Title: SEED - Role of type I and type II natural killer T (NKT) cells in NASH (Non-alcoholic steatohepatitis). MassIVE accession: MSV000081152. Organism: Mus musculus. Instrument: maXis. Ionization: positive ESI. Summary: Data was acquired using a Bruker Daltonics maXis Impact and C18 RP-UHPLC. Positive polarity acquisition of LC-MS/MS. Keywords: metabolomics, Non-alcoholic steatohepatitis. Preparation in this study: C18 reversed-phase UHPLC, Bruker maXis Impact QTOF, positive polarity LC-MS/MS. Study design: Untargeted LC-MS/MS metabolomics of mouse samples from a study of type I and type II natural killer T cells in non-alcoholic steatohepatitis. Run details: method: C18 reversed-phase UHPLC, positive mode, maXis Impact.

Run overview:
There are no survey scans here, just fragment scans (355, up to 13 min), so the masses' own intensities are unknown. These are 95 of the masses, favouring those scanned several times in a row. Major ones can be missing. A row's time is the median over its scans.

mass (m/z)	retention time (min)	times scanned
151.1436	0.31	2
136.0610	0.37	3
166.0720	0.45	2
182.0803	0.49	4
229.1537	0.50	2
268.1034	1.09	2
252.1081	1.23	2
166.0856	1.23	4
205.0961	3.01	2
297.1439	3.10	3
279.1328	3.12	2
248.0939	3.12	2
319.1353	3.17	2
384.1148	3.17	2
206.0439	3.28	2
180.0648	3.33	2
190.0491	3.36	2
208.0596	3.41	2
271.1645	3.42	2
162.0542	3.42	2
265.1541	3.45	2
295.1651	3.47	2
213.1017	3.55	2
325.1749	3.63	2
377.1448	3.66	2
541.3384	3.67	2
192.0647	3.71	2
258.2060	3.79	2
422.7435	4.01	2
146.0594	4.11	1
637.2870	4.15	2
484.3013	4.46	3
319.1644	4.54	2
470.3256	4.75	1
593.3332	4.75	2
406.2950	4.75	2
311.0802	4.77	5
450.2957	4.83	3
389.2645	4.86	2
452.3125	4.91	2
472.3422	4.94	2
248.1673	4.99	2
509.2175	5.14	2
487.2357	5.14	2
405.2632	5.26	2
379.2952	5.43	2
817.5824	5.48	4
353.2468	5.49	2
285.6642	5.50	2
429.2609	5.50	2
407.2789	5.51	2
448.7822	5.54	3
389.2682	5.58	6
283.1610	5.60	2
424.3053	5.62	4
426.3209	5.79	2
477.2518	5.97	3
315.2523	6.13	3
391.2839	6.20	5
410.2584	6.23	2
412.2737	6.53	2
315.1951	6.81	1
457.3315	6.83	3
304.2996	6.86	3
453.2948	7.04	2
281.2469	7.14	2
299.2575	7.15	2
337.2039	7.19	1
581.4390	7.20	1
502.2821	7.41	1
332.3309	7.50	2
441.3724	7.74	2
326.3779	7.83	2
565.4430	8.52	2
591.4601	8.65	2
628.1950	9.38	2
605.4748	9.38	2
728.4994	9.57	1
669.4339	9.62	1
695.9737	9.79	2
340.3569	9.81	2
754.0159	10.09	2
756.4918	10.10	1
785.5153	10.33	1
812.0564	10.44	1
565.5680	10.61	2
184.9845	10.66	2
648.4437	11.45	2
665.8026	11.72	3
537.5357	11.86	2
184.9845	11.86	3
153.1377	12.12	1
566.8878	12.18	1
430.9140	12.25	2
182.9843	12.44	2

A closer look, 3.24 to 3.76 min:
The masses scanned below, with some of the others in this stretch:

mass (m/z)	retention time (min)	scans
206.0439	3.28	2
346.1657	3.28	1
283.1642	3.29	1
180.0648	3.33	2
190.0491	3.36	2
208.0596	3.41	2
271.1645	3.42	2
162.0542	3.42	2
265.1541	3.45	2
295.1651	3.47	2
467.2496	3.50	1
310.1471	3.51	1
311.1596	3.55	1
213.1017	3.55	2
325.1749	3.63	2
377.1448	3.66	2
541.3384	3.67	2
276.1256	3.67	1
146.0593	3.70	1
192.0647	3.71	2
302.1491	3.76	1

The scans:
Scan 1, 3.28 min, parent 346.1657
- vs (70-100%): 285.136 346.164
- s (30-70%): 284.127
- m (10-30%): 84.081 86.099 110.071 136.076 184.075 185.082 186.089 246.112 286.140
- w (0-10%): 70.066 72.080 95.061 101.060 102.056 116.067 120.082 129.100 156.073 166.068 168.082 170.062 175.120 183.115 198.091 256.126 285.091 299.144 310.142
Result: Fragments with one fitting formula: 136.076 C8H10NO+, 101.060 C5H9O2+, 72.080 C4H10N+. No confident formula. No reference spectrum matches.

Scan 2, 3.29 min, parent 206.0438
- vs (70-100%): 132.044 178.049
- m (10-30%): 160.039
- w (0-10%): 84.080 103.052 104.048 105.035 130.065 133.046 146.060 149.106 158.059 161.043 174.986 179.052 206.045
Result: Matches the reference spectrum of xanthurenic acid. Formula C10H7NO4, ion [M+H]+, structure O=C(O)c1cc(O)c2cccc(O)c2n1. No standard was run, so an isomer is possible.
Peaks: m/z 132.044 C8H6NO+ (C2H2O3 lost); m/z 160.039 C9H6NO2+ (CH2O2 lost); m/z 178.049 C9H8NO3+ (CO lost); m/z 206.045 C10H8NO4+ (precursor)

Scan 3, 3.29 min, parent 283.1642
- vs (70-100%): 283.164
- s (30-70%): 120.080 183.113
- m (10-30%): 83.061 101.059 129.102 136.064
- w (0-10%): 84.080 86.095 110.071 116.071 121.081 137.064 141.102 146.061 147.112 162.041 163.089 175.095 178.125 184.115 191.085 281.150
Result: Ion formula probably C14H23N2O4+. This ion alone may not settle the call. Estimated probability 0.80.
Peaks: m/z 84.080 C5H10N+ (C9H13NO4 lost); m/z 101.059 C5H9O2+ (C9H14N2O2 lost); m/z 116.071 C5H10NO2+ (C9H13NO2 lost); m/z 120.080 C8H10N+ (C6H13NO4 lost); m/z 129.102 C6H13N2O+ (C8H10O3 lost); m/z 141.102 C7H13N2O+ (C7H10O3 lost); m/z 147.112 C6H15N2O2+ (C8H8O2 lost); m/z 183.113 C9H15N2O2+ (C5H8O2 lost); m/z 283.164 C14H23N2O4+ (precursor)

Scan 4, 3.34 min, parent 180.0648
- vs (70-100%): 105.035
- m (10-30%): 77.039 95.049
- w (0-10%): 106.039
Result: The ion is C9H10NO3+. A better scan would help confirm this.

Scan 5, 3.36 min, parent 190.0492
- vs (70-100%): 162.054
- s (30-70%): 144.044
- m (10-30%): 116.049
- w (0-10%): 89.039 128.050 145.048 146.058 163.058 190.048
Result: Likely Kynurenic acid, O=C(O)c1cc(=O)c2ccccc2[nH]1 (C10H7NO3, [M+H]+). Estimated probability 0.79.
Ranked candidates for C10H7NO3 [M+H]+: Kynurenic acid, O=C(O)c1cc(=O)c2ccccc2[nH]1 79%; 8-hydroxy-2-quinolinecarboxylic acid, O=C(O)c1ccc2cccc(O)c2n1 5%; not listed 16%
Peaks: m/z 116.049 C8H6N+ (C2H2O3 lost); m/z 144.044 C9H6NO+ (CH2O2 lost); m/z 146.058 C9H8NO+ (CO2 lost); m/z 162.054 C9H8NO2+ (CO lost); m/z 190.048 C10H8NO3+ (precursor)

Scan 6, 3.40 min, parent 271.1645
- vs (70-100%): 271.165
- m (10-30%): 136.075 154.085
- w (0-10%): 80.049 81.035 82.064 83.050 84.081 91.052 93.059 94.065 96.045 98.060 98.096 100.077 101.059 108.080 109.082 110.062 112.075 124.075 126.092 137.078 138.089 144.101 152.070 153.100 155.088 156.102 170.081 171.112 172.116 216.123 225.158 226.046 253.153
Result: Likely formula C13H22N2O4 ([M+H]+, ion C13H23N2O4+). Estimated probability 0.78.
Ranked candidates for C13H22N2O4 [M+H]+: O=C(O)CCCCN=CCC=NCCCCC(=O)O (in silico) 10%; not listed 90%
Peaks: m/z 80.049 C5H6N+ (C8H17NO4 lost); m/z 82.064 C5H8N+ (C8H15NO4 lost); m/z 84.081 C5H10N+ (C8H13NO4 lost); m/z 94.065 C6H8N+ (C7H15NO4 lost); m/z 96.045 C5H6NO+ (C8H17NO3 lost); m/z 98.096 C6H12N+ (C7H11NO4 lost); m/z 101.059 C5H9O2+ (C8H14N2O2 lost); m/z 108.080 C7H10N+ (C6H13NO4 lost); m/z 124.075 C7H10NO+ (C6H13NO3 lost); m/z 126.092 C7H12NO+ (C6H11NO3 lost); m/z 136.075 C8H10NO+ (C5H13NO3 lost); m/z 144.101 C7H14NO2+ (C6H9NO2 lost); m/z 152.070 C8H10NO2+ (C5H13NO2 lost); m/z 154.085 C8H12NO2+ (C5H11NO2 lost); m/z 170.081 C8H12NO3+ (C5H11NO lost); m/z 171.112 C8H15N2O2+ (C5H8O2 lost); m/z 216.123 C10H18NO4+ (C3H5N lost); m/z 253.153 C13H21N2O3+ (H2O lost); m/z 271.165 C13H23N2O4+ (precursor)

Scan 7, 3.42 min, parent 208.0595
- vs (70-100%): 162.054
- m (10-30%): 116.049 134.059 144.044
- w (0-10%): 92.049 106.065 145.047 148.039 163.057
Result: Likely formula C10H9NO4 ([M+H]+, ion C10H10NO4+). Estimated probability 1.00.
Ranked candidates for C10H9NO4 [M+H]+: 2-(7-hydroxy-2-oxo-1,3-dihydroindol-3-yl)acetic acid, O=C(O)CC1C(=O)Nc2c(O)cccc21 14%; 2-(6-hydroxy-2-oxo-1,3-dihydroindol-3-yl)acetic acid, O=C(O)CC1C(=O)Nc2cc(O)ccc21 5%; 2-(5-hydroxy-2-oxo-1,3-dihydroindol-3-yl)acetic acid, O=C(O)CC1C(=O)Nc2ccc(O)cc21 (in silico) 3%; not listed 78%
Peaks: m/z 116.049 C8H6N+ (C2H4O4 lost); m/z 134.059 C8H8NO+ (C2H2O3 lost); m/z 144.044 C9H6NO+ (CH2O2 + H2O lost); m/z 148.039 C8H6NO2+ (C2H4O2 lost); m/z 162.054 C9H8NO2+ (CH2O2 lost)

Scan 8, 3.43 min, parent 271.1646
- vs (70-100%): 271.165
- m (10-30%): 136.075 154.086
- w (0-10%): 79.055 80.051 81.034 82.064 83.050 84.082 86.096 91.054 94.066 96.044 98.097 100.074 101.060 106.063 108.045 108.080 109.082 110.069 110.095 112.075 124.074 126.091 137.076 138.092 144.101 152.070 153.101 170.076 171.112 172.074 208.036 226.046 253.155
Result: Likely formula C13H22N2O4 ([M+H]+, ion C13H23N2O4+). Estimated probability 0.78.
Ranked candidates for C13H22N2O4 [M+H]+: O=C(O)CCCCN=CCC=NCCCCC(=O)O (in silico) 10%; not listed 90%
Peaks: m/z 79.055 C6H7+ (C7H16N2O4 lost); m/z 81.034 C5H5O+ (C8H18N2O3 lost); m/z 82.064 C5H8N+ (C8H15NO4 lost); m/z 86.096 C5H12N+ (C8H11NO4 lost); m/z 91.054 C7H7+ (C6H16N2O4 lost); m/z 94.066 C6H8N+ (C7H15NO4 lost); m/z 96.044 C5H6NO+ (C8H17NO3 lost); m/z 98.097 C6H12N+ (C7H11NO4 lost); m/z 100.074 C5H10NO+ (C8H13NO3 lost); m/z 101.060 C5H9O2+ (C8H14N2O2 lost); m/z 108.045 C6H6NO+ (C7H17NO3 lost); m/z 108.080 C7H10N+ (C6H13NO4 lost); m/z 110.095 C7H12N+ (C6H11NO4 lost); m/z 126.091 C7H12NO+ (C6H11NO3 lost); m/z 136.075 C8H10NO+ (C5H13NO3 lost); m/z 144.101 C7H14NO2+ (C6H9NO2 lost); m/z 152.070 C8H10NO2+ (C5H13NO2 lost); m/z 154.086 C8H12NO2+ (C5H11NO2 lost); m/z 171.112 C8H15N2O2+ (C5H8O2 lost); m/z 253.155 C13H21N2O3+ (H2O lost); m/z 271.165 C13H23N2O4+ (precursor)

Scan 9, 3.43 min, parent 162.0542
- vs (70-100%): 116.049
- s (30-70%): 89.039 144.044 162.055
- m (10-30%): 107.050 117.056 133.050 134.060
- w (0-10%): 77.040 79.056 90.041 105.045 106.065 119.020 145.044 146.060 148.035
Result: The ion is C9H8NO2+. May be an in-source fragment. Estimated probability 1.00.
Peaks: m/z 89.039 C7H5+ (C2H3NO2 lost); m/z 106.065 C7H8N+ (C2O2 lost); m/z 107.050 C7H7O+ (C2HNO lost); m/z 116.049 C8H6N+ (CH2O2 lost); m/z 134.060 C8H8NO+ (CO lost); m/z 144.044 C9H6NO+ (H2O lost); m/z 162.055 C9H8NO2+ (precursor)

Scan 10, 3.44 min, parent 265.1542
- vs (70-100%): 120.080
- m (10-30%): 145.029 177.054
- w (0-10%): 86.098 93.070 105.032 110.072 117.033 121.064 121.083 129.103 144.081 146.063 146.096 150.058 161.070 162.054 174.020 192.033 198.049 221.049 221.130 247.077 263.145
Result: Likely formula C14H20N2O3 ([M+H]+, ion C14H21N2O3+). Estimated probability 0.90.
Peaks: m/z 93.070 C7H9+ (C7H12N2O3 lost); m/z 105.032 C7H5O+ (C7H16N2O2 lost); m/z 117.033 C8H5O+ (C6H16N2O2 lost); m/z 120.080 C8H10N+ (C6H11NO3 lost); m/z 121.064 C8H9O+ (C6H12N2O2 lost); m/z 144.081 C10H10N+ (C4H11NO3 lost); m/z 145.029 C9H5O2+; m/z 146.096 C10H12N+ (C4H9NO3 lost); m/z 161.070 C9H9N2O+ (C5H12O2 lost); m/z 162.054 C9H8NO2+ (C5H13NO lost); m/z 177.054 C10H9O3+ (C4H12N2 lost)

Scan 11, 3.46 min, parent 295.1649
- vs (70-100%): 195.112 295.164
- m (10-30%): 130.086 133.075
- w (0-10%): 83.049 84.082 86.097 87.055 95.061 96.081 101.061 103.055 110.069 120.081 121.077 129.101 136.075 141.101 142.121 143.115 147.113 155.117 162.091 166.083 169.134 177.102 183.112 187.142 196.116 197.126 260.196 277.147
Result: Ion formula probably C15H23N2O4+. Estimated probability 0.61.
Peaks: m/z 83.049 C5H7O+; m/z 95.061 C5H7N2+; m/z 120.081 C8H10N+ (C7H13NO4 lost); m/z 129.101 C6H13N2O+ (C9H10O3 lost); m/z 130.086 C6H12NO2+ (C9H11NO2 lost); m/z 133.075 C8H9N2+ (C7H14O4 lost); m/z 136.075 C8H10NO+ (C7H13NO3 lost); m/z 147.113 C6H15N2O2+ (C9H8O2 lost); m/z 155.117 C8H15N2O+ (C7H8O3 lost); m/z 177.102 C10H13N2O+ (C5H10O3 lost); m/z 187.142 C9H19N2O2+ (C6H4O2 lost); m/z 195.112 C10H15N2O2+ (C5H8O2 lost); m/z 295.164 C15H23N2O4+ (precursor)

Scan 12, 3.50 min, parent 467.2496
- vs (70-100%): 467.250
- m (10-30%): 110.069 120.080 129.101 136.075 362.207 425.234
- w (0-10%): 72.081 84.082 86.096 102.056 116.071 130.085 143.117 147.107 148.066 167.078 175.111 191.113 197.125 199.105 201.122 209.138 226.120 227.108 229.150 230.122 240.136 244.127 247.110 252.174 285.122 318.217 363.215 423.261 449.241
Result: Mass differences fit CO2 to 423.261. Fragments with one fitting formula: 120.080 C8H10N+, 86.096 C5H12N+, 72.081 C4H10N+. No confident formula. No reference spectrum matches.

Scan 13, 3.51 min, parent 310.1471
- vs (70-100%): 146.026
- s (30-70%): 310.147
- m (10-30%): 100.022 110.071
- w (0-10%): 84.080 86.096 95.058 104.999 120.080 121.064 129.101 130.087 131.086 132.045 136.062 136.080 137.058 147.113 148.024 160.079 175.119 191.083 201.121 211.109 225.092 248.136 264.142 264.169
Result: Ion formula probably C16H24NO3S+. A better scan would help confirm this. Estimated probability 0.67.
Ranked candidates for C16H23NO3S [M+H]+: CCC(C)(C)c1ccc(OCC2NC(C(=O)O)CS2)cc1 21%; Cc1ccc(C(C)(C)C)c(OCC2NC(C(=O)O)CS2)c1 4%; not listed 75%
Peaks: m/z 84.080 C5H10N+; m/z 86.096 C5H12N+; m/z 100.022 C4H6NS+; m/z 104.999 C3H5O2S+; m/z 120.080 C8H10N+ (C8H14O3S lost); m/z 121.064 C8H9O+ (C8H15NO2S lost); m/z 146.026 C5H8NO2S+ (C11H16O lost); m/z 264.142 C15H22NOS+ (CH2O2 lost); m/z 310.147 C16H24NO3S+ (precursor)

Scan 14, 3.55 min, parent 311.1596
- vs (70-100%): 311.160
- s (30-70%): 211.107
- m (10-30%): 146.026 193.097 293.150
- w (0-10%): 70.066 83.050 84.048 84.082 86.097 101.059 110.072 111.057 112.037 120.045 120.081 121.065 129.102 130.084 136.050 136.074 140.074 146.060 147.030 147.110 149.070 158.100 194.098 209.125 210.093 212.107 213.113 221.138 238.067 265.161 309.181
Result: Ion formula probably C15H23N2O5+. This spectrum alone may not be enough to confirm it. Estimated probability 0.76.
Peaks: m/z 101.059 C5H9O2+; m/z 129.102 C6H13N2O+ (C9H10O4 lost); m/z 146.060 C9H8NO+ (C6H15NO4 lost); m/z 149.070 C8H9N2O+ (C7H14O4 lost); m/z 193.097 C10H13N2O2+ (C5H10O3 lost); m/z 211.107 C10H15N2O3+ (C5H8O2 lost); m/z 212.107 C14H14NO+; m/z 293.150 C15H21N2O4+ (H2O lost); m/z 311.160 C15H23N2O5+ (precursor)

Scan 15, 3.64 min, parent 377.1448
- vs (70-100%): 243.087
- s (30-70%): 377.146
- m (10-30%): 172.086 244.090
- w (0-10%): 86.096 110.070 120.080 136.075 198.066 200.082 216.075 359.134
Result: Formula C17H20N4O6, ion [M+H]+. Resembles Riboflavin (Cc1cc2nc3c(=O)[nH]c(=O)nc-3n(CC(O)C(O)C(O)CO)c2cc1C) but not peak for peak; possibly an isomer.
Peaks: m/z 172.086 C10H10N3+; m/z 198.066 C11H8N3O+ (C6H13NO5 lost); m/z 359.134 C17H19N4O5+ (H2O lost); m/z 377.146 C17H21N4O6+ (precursor)

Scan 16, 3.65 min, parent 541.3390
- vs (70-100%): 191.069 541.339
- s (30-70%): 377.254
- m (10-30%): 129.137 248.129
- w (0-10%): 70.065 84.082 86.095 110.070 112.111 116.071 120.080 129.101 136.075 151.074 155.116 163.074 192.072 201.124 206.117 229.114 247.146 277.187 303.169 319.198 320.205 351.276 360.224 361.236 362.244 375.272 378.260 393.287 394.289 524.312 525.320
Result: Likely formula C30H44N4O5 ([M+H]+, ion C30H45N4O5+). Estimated probability 0.87.
Peaks: m/z 112.111 C7H14N+; m/z 129.101 C6H13N2O+; m/z 129.137 C7H17N2+; m/z 151.074 C9H11O2+; m/z 155.116 C8H15N2O+; m/z 163.074 C10H11O2+; m/z 191.069 C11H11O3+; m/z 206.117 C12H16NO2+; m/z 247.146 C19H19+; m/z 248.129 C17H16N2+•; m/z 303.169 C17H23N2O3+; m/z 319.198 C13H27N4O5+; m/z 377.254 C20H33N4O3+ (C10H12O2 lost); m/z 393.287 C26H37N2O+ (C4H8N2O4 lost); m/z 524.312 C30H42N3O5+ (NH3 lost); m/z 541.339 C30H45N4O5+ (precursor)

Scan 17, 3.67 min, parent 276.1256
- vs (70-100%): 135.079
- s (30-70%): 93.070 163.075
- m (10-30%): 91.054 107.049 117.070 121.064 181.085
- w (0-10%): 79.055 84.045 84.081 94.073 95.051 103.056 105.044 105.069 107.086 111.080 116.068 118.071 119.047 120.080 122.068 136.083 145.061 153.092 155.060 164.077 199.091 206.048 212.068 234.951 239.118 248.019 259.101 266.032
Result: Ion formula probably C12H22NO4S+. Estimated probability 0.66.
Peaks: m/z 79.055 C6H7+ (C6H15NO4S lost); m/z 91.054 C7H7+; m/z 93.070 C7H9+ (C5H13NO4S lost); m/z 105.069 C8H9+; m/z 107.049 C7H7O+; m/z 107.086 C8H11+ (C4H11NO4S lost); m/z 117.070 C9H9+; m/z 121.064 C8H9O+; m/z 135.079 C9H11O+; m/z 163.075 C10H11O2+; m/z 181.085 C10H13O3+

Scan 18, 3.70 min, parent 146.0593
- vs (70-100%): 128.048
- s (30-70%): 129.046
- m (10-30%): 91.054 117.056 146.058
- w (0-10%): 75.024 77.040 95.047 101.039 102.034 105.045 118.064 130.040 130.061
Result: The ion is C9H8NO+. A better scan would help confirm this. Estimated probability 0.91.
Peaks: m/z 91.054 C7H7+ (C2HNO lost); m/z 117.056 C8H7N+•; m/z 118.064 C8H8N+ (CO lost); m/z 128.048 C9H6N+ (H2O lost); m/z 146.058 C9H8NO+ (precursor)

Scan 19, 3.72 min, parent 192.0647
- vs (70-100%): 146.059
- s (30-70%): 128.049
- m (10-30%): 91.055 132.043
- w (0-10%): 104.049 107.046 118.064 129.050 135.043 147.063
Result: [M+H]+ of (2-oxo-2,3-dihydro-1H-indol-3-yl)acetic acid (C10H9NO3); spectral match. O=C(O)CC1C(=O)Nc2ccccc21 Ambiguous: 2-oxo-1,2,3,4-tetrahydroquinoline-4-carboxylic acid (O=C1CC(C(=O)O)c2ccccc2N1) fits too.
Peaks: m/z 91.055 C7H7+ (C3H3NO3 lost); m/z 104.049 C7H6N+ (C3H4O3 lost); m/z 118.064 C8H8N+ (C2H2O3 lost); m/z 128.049 C9H6N+ (CH2O2 + H2O lost); m/z 132.043 C8H6NO+ (C2H4O2 lost); m/z 146.059 C9H8NO+ (CH2O2 lost)

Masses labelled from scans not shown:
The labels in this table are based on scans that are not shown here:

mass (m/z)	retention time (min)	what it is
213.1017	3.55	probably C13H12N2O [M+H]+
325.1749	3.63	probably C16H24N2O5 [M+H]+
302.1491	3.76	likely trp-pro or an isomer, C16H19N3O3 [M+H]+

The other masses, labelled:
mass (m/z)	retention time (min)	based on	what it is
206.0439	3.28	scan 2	putatively xanthurenic acid, C10H7NO4 [M+H]+
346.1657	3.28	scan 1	not assigned
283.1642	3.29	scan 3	tentatively C14H23N2O4+
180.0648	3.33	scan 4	probably C9H10NO3+
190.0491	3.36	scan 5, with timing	likely Kynurenic acid, C10H7NO3 [M+H]+, though it may just be [M+H-H2O]+ of the molecule that gives 208.0596 (C10H9NO4)
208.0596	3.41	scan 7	probably C10H9NO4 [M+H]+
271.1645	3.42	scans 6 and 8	probably C13H22N2O4 [M+H]+
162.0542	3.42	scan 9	C9H8NO2+
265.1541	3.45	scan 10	probably C14H20N2O3 [M+H]+
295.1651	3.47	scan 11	tentatively C15H23N2O4+
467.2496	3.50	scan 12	not assigned
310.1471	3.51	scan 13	tentatively C16H24NO3S+
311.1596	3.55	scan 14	tentatively C15H23N2O5+
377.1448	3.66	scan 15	tentatively Riboflavin or an isomer, C17H20N4O6 [M+H]+
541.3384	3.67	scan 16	probably C30H44N4O5 [M+H]+
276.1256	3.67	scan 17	tentatively C12H22NO4S+
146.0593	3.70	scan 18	probably C9H8NO+
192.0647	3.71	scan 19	putatively (2-oxo-2,3-dihydro-1H-indol-3-yl)acetic acid or an isomer, C10H9NO3 [M+H]+